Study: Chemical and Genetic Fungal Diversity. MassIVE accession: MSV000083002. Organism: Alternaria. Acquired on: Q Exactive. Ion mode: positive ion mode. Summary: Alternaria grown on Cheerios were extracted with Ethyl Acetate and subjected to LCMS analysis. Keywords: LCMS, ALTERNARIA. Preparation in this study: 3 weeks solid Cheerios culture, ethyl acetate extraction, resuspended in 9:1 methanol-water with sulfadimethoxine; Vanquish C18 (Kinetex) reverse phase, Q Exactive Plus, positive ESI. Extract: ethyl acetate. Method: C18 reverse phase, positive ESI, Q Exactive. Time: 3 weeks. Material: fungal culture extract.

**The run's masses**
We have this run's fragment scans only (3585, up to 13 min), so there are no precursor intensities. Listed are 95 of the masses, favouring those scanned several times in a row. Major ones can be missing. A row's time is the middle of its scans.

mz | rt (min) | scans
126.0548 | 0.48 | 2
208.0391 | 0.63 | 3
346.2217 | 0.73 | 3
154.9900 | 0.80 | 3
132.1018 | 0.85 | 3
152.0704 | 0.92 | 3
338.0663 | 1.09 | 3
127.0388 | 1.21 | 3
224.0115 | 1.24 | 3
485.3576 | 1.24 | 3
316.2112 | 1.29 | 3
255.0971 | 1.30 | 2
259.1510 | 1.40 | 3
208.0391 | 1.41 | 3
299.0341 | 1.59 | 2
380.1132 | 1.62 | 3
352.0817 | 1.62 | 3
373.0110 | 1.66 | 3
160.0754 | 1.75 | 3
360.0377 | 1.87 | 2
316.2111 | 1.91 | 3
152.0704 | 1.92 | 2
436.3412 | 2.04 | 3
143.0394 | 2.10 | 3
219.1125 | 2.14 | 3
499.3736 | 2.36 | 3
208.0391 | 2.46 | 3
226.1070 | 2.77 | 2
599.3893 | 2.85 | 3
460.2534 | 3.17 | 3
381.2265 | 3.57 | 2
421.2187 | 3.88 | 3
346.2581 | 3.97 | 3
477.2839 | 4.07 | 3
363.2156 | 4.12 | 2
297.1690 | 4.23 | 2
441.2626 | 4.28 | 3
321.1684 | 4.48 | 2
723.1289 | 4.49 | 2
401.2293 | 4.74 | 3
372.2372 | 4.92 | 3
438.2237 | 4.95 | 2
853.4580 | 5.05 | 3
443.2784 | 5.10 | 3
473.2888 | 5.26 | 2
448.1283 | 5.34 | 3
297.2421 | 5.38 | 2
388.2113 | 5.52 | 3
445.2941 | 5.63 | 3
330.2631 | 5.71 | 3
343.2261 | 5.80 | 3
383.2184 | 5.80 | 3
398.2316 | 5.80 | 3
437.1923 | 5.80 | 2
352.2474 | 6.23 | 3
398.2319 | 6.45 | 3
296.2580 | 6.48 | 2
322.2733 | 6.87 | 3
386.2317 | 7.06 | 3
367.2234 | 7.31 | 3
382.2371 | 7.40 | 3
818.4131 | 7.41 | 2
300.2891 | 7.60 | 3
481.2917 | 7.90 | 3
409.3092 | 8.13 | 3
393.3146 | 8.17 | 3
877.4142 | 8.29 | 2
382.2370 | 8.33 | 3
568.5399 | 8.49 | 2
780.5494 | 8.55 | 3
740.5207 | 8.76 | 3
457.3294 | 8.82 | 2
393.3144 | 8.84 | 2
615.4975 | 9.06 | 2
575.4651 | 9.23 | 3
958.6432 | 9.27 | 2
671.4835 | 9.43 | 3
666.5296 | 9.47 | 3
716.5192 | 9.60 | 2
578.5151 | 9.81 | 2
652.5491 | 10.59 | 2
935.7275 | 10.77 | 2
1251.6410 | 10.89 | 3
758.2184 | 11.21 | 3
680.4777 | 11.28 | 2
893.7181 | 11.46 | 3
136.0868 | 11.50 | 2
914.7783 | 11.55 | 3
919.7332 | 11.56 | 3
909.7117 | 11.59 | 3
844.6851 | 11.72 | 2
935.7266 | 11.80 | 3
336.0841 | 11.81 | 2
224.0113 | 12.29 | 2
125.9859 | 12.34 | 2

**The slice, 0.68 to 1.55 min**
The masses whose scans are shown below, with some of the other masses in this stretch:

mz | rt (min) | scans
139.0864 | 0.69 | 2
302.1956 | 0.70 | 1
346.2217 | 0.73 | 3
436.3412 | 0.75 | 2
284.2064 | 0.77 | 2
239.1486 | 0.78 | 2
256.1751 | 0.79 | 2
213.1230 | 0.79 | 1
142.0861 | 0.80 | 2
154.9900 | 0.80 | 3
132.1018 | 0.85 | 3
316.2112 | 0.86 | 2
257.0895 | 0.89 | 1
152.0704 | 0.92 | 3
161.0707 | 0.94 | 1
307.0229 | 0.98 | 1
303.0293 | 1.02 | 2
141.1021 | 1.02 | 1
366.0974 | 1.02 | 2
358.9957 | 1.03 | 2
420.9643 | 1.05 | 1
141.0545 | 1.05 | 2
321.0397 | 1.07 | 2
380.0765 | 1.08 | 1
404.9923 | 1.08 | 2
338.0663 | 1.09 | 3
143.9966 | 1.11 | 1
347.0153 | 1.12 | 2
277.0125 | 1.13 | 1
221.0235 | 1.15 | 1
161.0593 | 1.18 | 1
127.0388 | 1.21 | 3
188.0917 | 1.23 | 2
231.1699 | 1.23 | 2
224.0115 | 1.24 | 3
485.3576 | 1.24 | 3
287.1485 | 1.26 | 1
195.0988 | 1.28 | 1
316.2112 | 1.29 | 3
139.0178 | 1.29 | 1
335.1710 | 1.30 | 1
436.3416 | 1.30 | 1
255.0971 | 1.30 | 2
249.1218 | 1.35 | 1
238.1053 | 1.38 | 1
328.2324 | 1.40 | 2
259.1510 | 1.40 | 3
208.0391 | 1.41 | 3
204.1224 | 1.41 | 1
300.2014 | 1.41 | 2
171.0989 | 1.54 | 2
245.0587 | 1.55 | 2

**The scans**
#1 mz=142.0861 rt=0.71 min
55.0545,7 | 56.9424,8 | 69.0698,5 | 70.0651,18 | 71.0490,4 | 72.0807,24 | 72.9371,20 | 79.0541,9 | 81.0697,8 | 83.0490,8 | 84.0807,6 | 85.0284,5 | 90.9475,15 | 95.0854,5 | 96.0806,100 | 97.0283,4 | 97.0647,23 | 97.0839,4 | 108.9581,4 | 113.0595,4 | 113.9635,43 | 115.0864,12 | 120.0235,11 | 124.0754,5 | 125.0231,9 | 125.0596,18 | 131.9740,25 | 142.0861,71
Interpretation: Ion C7H12NO2+, likely [M+H]+ of C7H11NO2; structure open.
Peaks:
  m/z 55.0545 C4H7+ (C3H5NO2 lost)
  m/z 69.0698 C5H9+ (C2H3NO2 lost)
  m/z 70.0651 C4H8N+ (C3H4O2 lost)
  m/z 72.0807 C4H10N+ (C3H2O2 lost)
  m/z 79.0541 C6H7+ (CH5NO2 lost)
  m/z 81.0697 C6H9+ (CH3NO2 lost)
  m/z 83.0490 C5H7O+ (C2H5NO lost)
  m/z 84.0807 C5H10N+ (C2H2O2 lost)
  m/z 85.0284 C4H5O2+ (C3H7N lost)
  m/z 96.0806 C6H10N+ (CH2O2 lost)
  m/z 97.0647 C6H9O+ (CH3NO lost)
  m/z 124.0754 C7H10NO+ (H2O lost)
  m/z 125.0596 C7H9O2+ (NH3 lost)
  m/z 142.0861 C7H12NO2+ precursor

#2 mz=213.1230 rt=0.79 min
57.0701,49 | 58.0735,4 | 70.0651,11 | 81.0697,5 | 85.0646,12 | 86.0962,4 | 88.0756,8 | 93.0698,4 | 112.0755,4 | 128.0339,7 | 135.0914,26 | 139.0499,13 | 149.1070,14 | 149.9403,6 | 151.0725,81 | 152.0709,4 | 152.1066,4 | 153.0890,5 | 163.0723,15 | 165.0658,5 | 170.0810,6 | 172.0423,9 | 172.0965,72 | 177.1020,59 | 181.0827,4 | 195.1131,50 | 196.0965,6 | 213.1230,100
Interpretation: Tentative composition C10H17N2O3+.
Peaks:
  m/z 57.0701 C4H9+ (C6H8N2O3 lost)
  m/z 70.0651 C4H8N+ (C6H9NO3 lost)
  m/z 81.0697 C6H9+ (C4H8N2O3 lost)
  m/z 85.0646 C5H9O+ (C5H8N2O2 lost)
  m/z 86.0962 C5H12N+ (C5H5NO3 lost)
  m/z 88.0756 C4H10NO+ (C6H7NO2 lost)
  m/z 93.0698 C7H9+ (C3H8N2O3 lost)
  m/z 112.0755 C6H10NO+ (C4H7NO2 lost)
  m/z 128.0339 C5H6NO3+ (C5H11N lost)
  m/z 135.0914 C8H11N2+ (C2H6O3 lost)
  m/z 139.0499 C6H7N2O2+ (C4H10O lost)
  m/z 149.1070 C9H13N2+ (CH2O2 + H2O lost)
  m/z 152.0709 C8H10NO2+ (C2H7NO lost)
  m/z 152.1066 C9H14NO+ (CH3NO2 lost)
  m/z 165.0658 C8H9N2O2+
  m/z 170.0810 C8H12NO3+ (C2H5N lost)
  m/z 172.0965 C8H14NO3+ (C2H3N lost)
  m/z 177.1020 C10H13N2O+ (2 H2O lost)
  m/z 195.1131 C10H15N2O2+ (H2O lost)
  m/z 196.0965 C10H14NO3+ (NH3 lost)
  m/z 213.1230 C10H17N2O3+ precursor

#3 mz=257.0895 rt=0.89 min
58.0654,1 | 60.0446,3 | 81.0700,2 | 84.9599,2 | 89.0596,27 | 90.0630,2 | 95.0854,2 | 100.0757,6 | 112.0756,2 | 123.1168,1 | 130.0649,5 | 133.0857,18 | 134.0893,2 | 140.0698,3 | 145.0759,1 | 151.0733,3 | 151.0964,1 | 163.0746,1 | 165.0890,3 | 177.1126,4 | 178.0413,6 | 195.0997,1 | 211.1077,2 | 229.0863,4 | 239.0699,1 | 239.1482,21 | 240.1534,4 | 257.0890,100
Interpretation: Tentative composition C12H14N2NaO3+. Another ion of the same compound would help confirm this.

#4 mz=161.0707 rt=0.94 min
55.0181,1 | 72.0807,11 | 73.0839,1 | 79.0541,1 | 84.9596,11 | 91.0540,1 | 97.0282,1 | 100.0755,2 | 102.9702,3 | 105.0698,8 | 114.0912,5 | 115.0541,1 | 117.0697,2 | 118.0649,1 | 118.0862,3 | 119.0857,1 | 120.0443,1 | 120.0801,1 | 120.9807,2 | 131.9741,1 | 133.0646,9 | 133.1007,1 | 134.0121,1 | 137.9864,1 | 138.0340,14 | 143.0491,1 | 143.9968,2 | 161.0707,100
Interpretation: Ion C9H9N2O+, likely [M+H]+ of C9H8N2O; structure open.

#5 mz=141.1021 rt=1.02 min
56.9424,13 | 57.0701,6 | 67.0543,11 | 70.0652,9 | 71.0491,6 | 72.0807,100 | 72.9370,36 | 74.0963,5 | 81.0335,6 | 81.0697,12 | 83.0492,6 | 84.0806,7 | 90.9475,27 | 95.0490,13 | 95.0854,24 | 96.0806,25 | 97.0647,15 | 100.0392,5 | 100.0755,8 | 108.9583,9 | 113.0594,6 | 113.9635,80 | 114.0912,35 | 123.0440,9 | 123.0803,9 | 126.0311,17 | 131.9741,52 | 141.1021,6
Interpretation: Tentative composition C7H13N2O+.

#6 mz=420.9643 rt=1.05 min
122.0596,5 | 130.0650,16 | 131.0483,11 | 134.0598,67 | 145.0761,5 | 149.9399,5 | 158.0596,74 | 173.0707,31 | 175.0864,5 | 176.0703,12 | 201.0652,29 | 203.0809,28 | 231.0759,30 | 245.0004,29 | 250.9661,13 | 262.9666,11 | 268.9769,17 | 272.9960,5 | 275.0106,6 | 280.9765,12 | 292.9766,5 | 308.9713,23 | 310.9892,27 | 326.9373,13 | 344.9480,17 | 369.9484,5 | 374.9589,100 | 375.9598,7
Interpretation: Mass differences fit CH2O2 to 374.9589. Small ions: 145.0761 C9H9N2+, 130.0650 C9H8N+. Commonly read as 130.0650 (indole methylene), though other structures fit. Tentative formulas, best first: C14H11Cl2N2O7S+, score 0.27.

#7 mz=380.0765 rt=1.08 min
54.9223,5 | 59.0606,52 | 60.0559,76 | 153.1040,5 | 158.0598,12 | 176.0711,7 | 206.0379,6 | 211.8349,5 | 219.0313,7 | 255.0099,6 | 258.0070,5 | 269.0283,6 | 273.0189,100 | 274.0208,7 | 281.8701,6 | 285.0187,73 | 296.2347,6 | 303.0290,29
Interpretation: Tentative formulas, best first: C13H14N7O5S+, score 0.57. Top candidate: [M+H]+ of C13H13N7O5S. Under C13H14N7O5S+: assigned ions: 303.0290 C11H7N6O3S+, 219.0313 C8H11O5S+, 206.0379 C9H8N3OS+, 59.0606 C2H7N2+.

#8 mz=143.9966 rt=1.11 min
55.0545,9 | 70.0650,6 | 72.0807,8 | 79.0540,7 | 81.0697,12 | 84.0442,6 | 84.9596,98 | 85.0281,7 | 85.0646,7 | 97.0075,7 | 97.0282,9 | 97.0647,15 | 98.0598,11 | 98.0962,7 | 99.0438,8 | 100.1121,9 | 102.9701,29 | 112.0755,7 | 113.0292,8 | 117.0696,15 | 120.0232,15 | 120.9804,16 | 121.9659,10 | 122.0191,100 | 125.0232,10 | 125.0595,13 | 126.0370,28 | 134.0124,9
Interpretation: Small ions: 97.0282 C5H5O2+.

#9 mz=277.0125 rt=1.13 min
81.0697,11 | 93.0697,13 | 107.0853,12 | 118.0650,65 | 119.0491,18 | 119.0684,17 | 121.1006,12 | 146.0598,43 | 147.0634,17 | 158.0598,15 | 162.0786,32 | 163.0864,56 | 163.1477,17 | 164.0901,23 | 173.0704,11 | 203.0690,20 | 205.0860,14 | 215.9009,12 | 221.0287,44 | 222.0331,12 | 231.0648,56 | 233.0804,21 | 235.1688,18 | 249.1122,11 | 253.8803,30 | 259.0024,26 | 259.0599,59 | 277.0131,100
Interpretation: Mass differences fit H2O to 259.0024. Small ions: 93.0697 C7H9+, 81.0697 C6H9+.

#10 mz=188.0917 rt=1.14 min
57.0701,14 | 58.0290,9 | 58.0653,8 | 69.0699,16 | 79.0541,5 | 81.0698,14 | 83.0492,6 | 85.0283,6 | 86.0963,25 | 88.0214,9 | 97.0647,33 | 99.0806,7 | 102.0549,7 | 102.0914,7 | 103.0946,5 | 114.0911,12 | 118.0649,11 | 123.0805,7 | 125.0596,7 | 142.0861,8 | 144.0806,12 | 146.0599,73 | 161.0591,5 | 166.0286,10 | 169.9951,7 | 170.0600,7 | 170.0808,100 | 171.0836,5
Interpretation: The ion is C8H14NO4+.
Peaks:
  m/z 57.0701 C4H9+ (C4H5NO4 lost)
  m/z 58.0290 C2H4NO+ (C6H10O3 lost)
  m/z 58.0653 C3H8N+ (C5H6O4 lost)
  m/z 69.0699 C5H9+ (C3H5NO4 lost)
  m/z 79.0541 C6H7+ (C2H7NO4 lost)
  m/z 81.0698 C6H9+ (C2H5NO4 lost)
  m/z 83.0492 C5H7O+ (C3H7NO3 lost)
  m/z 85.0283 C4H5O2+ (C4H9NO2 lost)
  m/z 86.0963 C5H12N+ (C3H2O4 lost)
  m/z 97.0647 C6H9O+ (C2H5NO3 lost)
  m/z 99.0806 C6H11O+ (C2H3NO3 lost)
  m/z 102.0549 C4H8NO2+ (C4H6O2 lost)
  m/z 102.0914 C5H12NO+ (C3H2O3 lost)
  m/z 114.0911 C6H12NO+ (C2H2O3 lost)
  m/z 125.0596 C7H9O2+ (CH5NO2 lost)
  m/z 142.0861 C7H12NO2+ (CH2O2 lost)
  m/z 170.0808 C8H12NO3+ (H2O lost)

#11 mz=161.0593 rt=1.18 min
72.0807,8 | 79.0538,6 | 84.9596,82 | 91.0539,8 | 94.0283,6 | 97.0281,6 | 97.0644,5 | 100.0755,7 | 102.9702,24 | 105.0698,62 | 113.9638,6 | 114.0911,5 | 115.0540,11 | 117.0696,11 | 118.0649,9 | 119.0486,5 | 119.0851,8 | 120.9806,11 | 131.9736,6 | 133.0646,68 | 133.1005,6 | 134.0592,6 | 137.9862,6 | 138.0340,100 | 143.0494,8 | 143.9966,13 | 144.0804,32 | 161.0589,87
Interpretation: The ion is C10H9O2+. This scan alone may not settle the call.

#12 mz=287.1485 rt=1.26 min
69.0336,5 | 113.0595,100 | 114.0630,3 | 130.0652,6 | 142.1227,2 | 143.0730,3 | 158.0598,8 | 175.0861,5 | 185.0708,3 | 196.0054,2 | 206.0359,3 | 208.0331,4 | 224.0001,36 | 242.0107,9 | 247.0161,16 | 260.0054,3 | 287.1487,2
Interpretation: [M+H]+ of C14H22O6; best candidate, uncertain: C=C(C)C(=O)OCCOCCOCCOC(=O)C(=C)C.
Chance of each structure for C14H22O6 [M+H]+:
  0.64 C=C(C)C(=O)OCCOCCOCCOC(=O)C(=C)C
  0.36 not listed
Peaks:
  m/z 69.0336 C4H5O+
  m/z 113.0595 C6H9O2+ (C8H14O4 lost)
  m/z 287.1487 C14H23O6+ precursor

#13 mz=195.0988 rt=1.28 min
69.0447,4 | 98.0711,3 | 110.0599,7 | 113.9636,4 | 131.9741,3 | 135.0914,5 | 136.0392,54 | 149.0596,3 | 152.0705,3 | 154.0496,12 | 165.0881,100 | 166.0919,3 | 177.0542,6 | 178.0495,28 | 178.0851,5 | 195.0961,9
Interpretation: Tentative composition C9H16NaO3+. This scan alone may not settle the call.
Peaks:
  m/z 165.0881 C8H14NaO2+ (CH2O lost)

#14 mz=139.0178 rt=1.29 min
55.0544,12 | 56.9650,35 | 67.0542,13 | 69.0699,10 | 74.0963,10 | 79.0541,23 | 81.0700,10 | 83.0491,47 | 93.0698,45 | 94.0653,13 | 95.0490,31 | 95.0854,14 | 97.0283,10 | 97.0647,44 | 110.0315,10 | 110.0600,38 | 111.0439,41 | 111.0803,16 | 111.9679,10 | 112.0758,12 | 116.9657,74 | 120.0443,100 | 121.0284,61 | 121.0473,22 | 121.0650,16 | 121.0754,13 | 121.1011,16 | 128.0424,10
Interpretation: Small ions: 55.0544 C4H7+.

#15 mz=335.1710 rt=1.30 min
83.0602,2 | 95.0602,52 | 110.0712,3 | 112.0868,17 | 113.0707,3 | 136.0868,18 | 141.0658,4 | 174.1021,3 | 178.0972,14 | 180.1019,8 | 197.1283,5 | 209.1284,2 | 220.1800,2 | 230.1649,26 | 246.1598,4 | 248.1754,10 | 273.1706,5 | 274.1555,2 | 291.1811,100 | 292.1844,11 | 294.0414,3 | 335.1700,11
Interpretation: Mass differences fit CO2 to 291.1811. Tentative formulas, best first: C16H23N4O4+, score 0.62. Top candidate: [M+H]+ of C16H22N4O4. Under C16H23N4O4+: assigned product ions: 291.1811 C15H23N4O2+, 273.1706 C15H21N4O+, 248.1754 C14H22N3O+, 230.1649 C14H20N3+, 197.1283 C10H17N2O2+, 180.1019 C10H14NO2+, 178.0972 C9H12N3O+, 141.0658 C6H9N2O2+, 136.0868 C7H10N3+, 112.0868 C5H10N3+, 95.0602 C5H7N2+.

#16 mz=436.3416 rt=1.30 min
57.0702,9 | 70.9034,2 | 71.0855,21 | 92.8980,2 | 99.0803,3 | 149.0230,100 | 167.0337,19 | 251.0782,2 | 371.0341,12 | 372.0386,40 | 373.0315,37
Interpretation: Ion C26H46NO4+, likely [M+NH4]+ of C26H42O4; structure open.
Peaks:
  m/z 57.0702 C4H9+
  m/z 71.0855 C5H11+
  m/z 149.0230 C8H5O3+
  m/z 167.0337 C8H7O4+

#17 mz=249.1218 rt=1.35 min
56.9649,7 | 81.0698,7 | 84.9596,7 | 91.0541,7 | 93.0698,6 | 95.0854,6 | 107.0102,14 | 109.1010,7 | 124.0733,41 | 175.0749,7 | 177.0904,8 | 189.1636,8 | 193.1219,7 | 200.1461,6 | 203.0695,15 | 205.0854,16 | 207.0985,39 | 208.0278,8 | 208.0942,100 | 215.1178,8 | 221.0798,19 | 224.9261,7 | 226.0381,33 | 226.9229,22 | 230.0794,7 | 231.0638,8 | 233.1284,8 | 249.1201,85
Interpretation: Small ions: 109.1010 C8H13+, 95.0854 C7H11+, 93.0698 C7H9+, 91.0541 C7H7+, 81.0698 C6H9+.

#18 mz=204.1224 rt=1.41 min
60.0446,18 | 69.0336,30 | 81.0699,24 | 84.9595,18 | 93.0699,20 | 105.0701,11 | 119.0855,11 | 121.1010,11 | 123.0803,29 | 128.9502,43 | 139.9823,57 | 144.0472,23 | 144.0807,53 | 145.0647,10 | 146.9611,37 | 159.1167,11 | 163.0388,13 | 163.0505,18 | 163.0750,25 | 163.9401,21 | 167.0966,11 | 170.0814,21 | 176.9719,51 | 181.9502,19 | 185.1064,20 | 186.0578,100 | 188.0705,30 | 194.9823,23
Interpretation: Tentative composition C9H18NO4+. Some main peaks are unassigned, so the spectrum may be mixed.

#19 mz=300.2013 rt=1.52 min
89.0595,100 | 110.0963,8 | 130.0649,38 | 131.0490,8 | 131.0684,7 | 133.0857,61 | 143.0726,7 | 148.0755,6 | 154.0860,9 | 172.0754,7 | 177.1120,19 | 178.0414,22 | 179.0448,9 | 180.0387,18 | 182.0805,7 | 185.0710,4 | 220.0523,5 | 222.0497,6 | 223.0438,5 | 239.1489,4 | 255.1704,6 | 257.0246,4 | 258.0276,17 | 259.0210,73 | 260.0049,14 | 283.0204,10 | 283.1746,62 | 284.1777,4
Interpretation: The ion is C12H30NO7+.
Peaks:
  m/z 89.0595 C4H9O2+
  m/z 131.0490 C9H7O+
  m/z 133.0857 C6H13O3+
  m/z 154.0860 C8H12NO2+
  m/z 239.1489 C10H23O6+ (C2H7NO lost)
  m/z 283.1746 C12H27O7+ (NH3 lost)

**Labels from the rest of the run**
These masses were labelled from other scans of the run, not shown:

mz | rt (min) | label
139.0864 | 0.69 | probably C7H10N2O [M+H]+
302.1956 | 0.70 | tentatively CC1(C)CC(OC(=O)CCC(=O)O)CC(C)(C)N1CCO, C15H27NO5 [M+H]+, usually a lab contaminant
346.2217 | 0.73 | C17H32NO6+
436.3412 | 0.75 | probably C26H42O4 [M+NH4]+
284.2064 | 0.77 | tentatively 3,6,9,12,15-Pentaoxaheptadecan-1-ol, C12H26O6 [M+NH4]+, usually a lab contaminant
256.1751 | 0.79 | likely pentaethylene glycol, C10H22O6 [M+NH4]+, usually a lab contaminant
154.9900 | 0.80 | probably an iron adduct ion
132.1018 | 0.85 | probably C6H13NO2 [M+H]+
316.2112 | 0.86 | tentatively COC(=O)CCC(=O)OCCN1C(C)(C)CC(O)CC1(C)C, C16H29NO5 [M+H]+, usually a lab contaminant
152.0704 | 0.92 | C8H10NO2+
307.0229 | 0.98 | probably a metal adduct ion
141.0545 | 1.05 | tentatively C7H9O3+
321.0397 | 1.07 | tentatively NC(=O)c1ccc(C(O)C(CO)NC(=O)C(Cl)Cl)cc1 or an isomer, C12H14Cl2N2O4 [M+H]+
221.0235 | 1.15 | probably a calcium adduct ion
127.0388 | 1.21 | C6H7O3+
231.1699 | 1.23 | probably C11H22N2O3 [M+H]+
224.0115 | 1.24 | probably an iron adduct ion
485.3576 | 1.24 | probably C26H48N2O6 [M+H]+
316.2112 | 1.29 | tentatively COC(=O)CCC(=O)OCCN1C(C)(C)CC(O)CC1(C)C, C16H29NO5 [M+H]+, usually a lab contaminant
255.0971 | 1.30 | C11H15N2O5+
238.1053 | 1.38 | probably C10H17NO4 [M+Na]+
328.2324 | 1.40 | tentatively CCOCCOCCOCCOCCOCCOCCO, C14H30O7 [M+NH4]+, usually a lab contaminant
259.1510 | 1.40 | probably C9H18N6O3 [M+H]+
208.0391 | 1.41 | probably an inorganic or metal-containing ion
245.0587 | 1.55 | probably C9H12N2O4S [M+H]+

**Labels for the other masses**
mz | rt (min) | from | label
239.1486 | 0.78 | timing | probably [M+H]+ of the molecule that gives 256.1751 (likely pentaethylene glycol), usually a lab contaminant
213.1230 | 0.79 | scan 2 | tentatively C10H17N2O3+
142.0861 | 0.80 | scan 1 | probably C7H11NO2 [M+H]+
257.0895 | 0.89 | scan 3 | tentatively C12H14N2NaO3+
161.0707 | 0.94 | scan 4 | probably C9H8N2O [M+H]+
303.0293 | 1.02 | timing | probably [M+H-H2O]+ of the molecule that gives 321.0397 (tentatively NC(=O)c1ccc(C(O)C(CO)NC(=O)C(Cl)Cl)cc1 or an isomer)
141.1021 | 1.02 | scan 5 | tentatively C7H13N2O+
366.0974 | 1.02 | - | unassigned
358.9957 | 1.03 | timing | probably [M+K]+ of the molecule that gives 321.0397 (tentatively NC(=O)c1ccc(C(O)C(CO)NC(=O)C(Cl)Cl)cc1 or an isomer)
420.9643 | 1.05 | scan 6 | unassigned
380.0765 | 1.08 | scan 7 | unassigned
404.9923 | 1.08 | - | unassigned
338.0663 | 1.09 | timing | probably [M+NH4]+ of the molecule that gives 321.0397 (tentatively NC(=O)c1ccc(C(O)C(CO)NC(=O)C(Cl)Cl)cc1 or an isomer)
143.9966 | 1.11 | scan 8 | unassigned
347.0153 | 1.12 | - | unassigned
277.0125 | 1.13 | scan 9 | unassigned
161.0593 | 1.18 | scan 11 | probably C10H9O2+
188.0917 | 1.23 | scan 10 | C8H14NO4+
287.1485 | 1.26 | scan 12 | tentatively C=C(C)C(=O)OCCOCCOCCOC(=O)C(=C)C, C14H22O6 [M+H]+, usually a lab contaminant
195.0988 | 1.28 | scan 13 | tentatively C9H16NaO3+
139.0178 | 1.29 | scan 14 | unassigned
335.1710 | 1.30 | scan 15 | unassigned
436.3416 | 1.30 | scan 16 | probably C26H42O4 [M+NH4]+
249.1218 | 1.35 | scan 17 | unassigned
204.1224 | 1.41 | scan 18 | tentatively C9H18NO4+ (the spectrum may be mixed)
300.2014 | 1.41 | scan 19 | C12H30NO7+
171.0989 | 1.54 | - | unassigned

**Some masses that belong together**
- At 0.79 min, 2 masses probably come from one molecule, likely pentaethylene glycol (C10H22O6), usually a lab contaminant: 256.1751 [M+NH4]+ and 239.1486 [M+H]+.
- At 1.07 min, 4 masses probably come from one molecule, tentatively NC(=O)c1ccc(C(O)C(CO)NC(=O)C(Cl)Cl)cc1 or an isomer (C12H14Cl2N2O4): 321.0397 [M+H]+, 338.0663 [M+NH4]+, 358.9957 [M+K]+ and 303.0293 [M+H-H2O]+.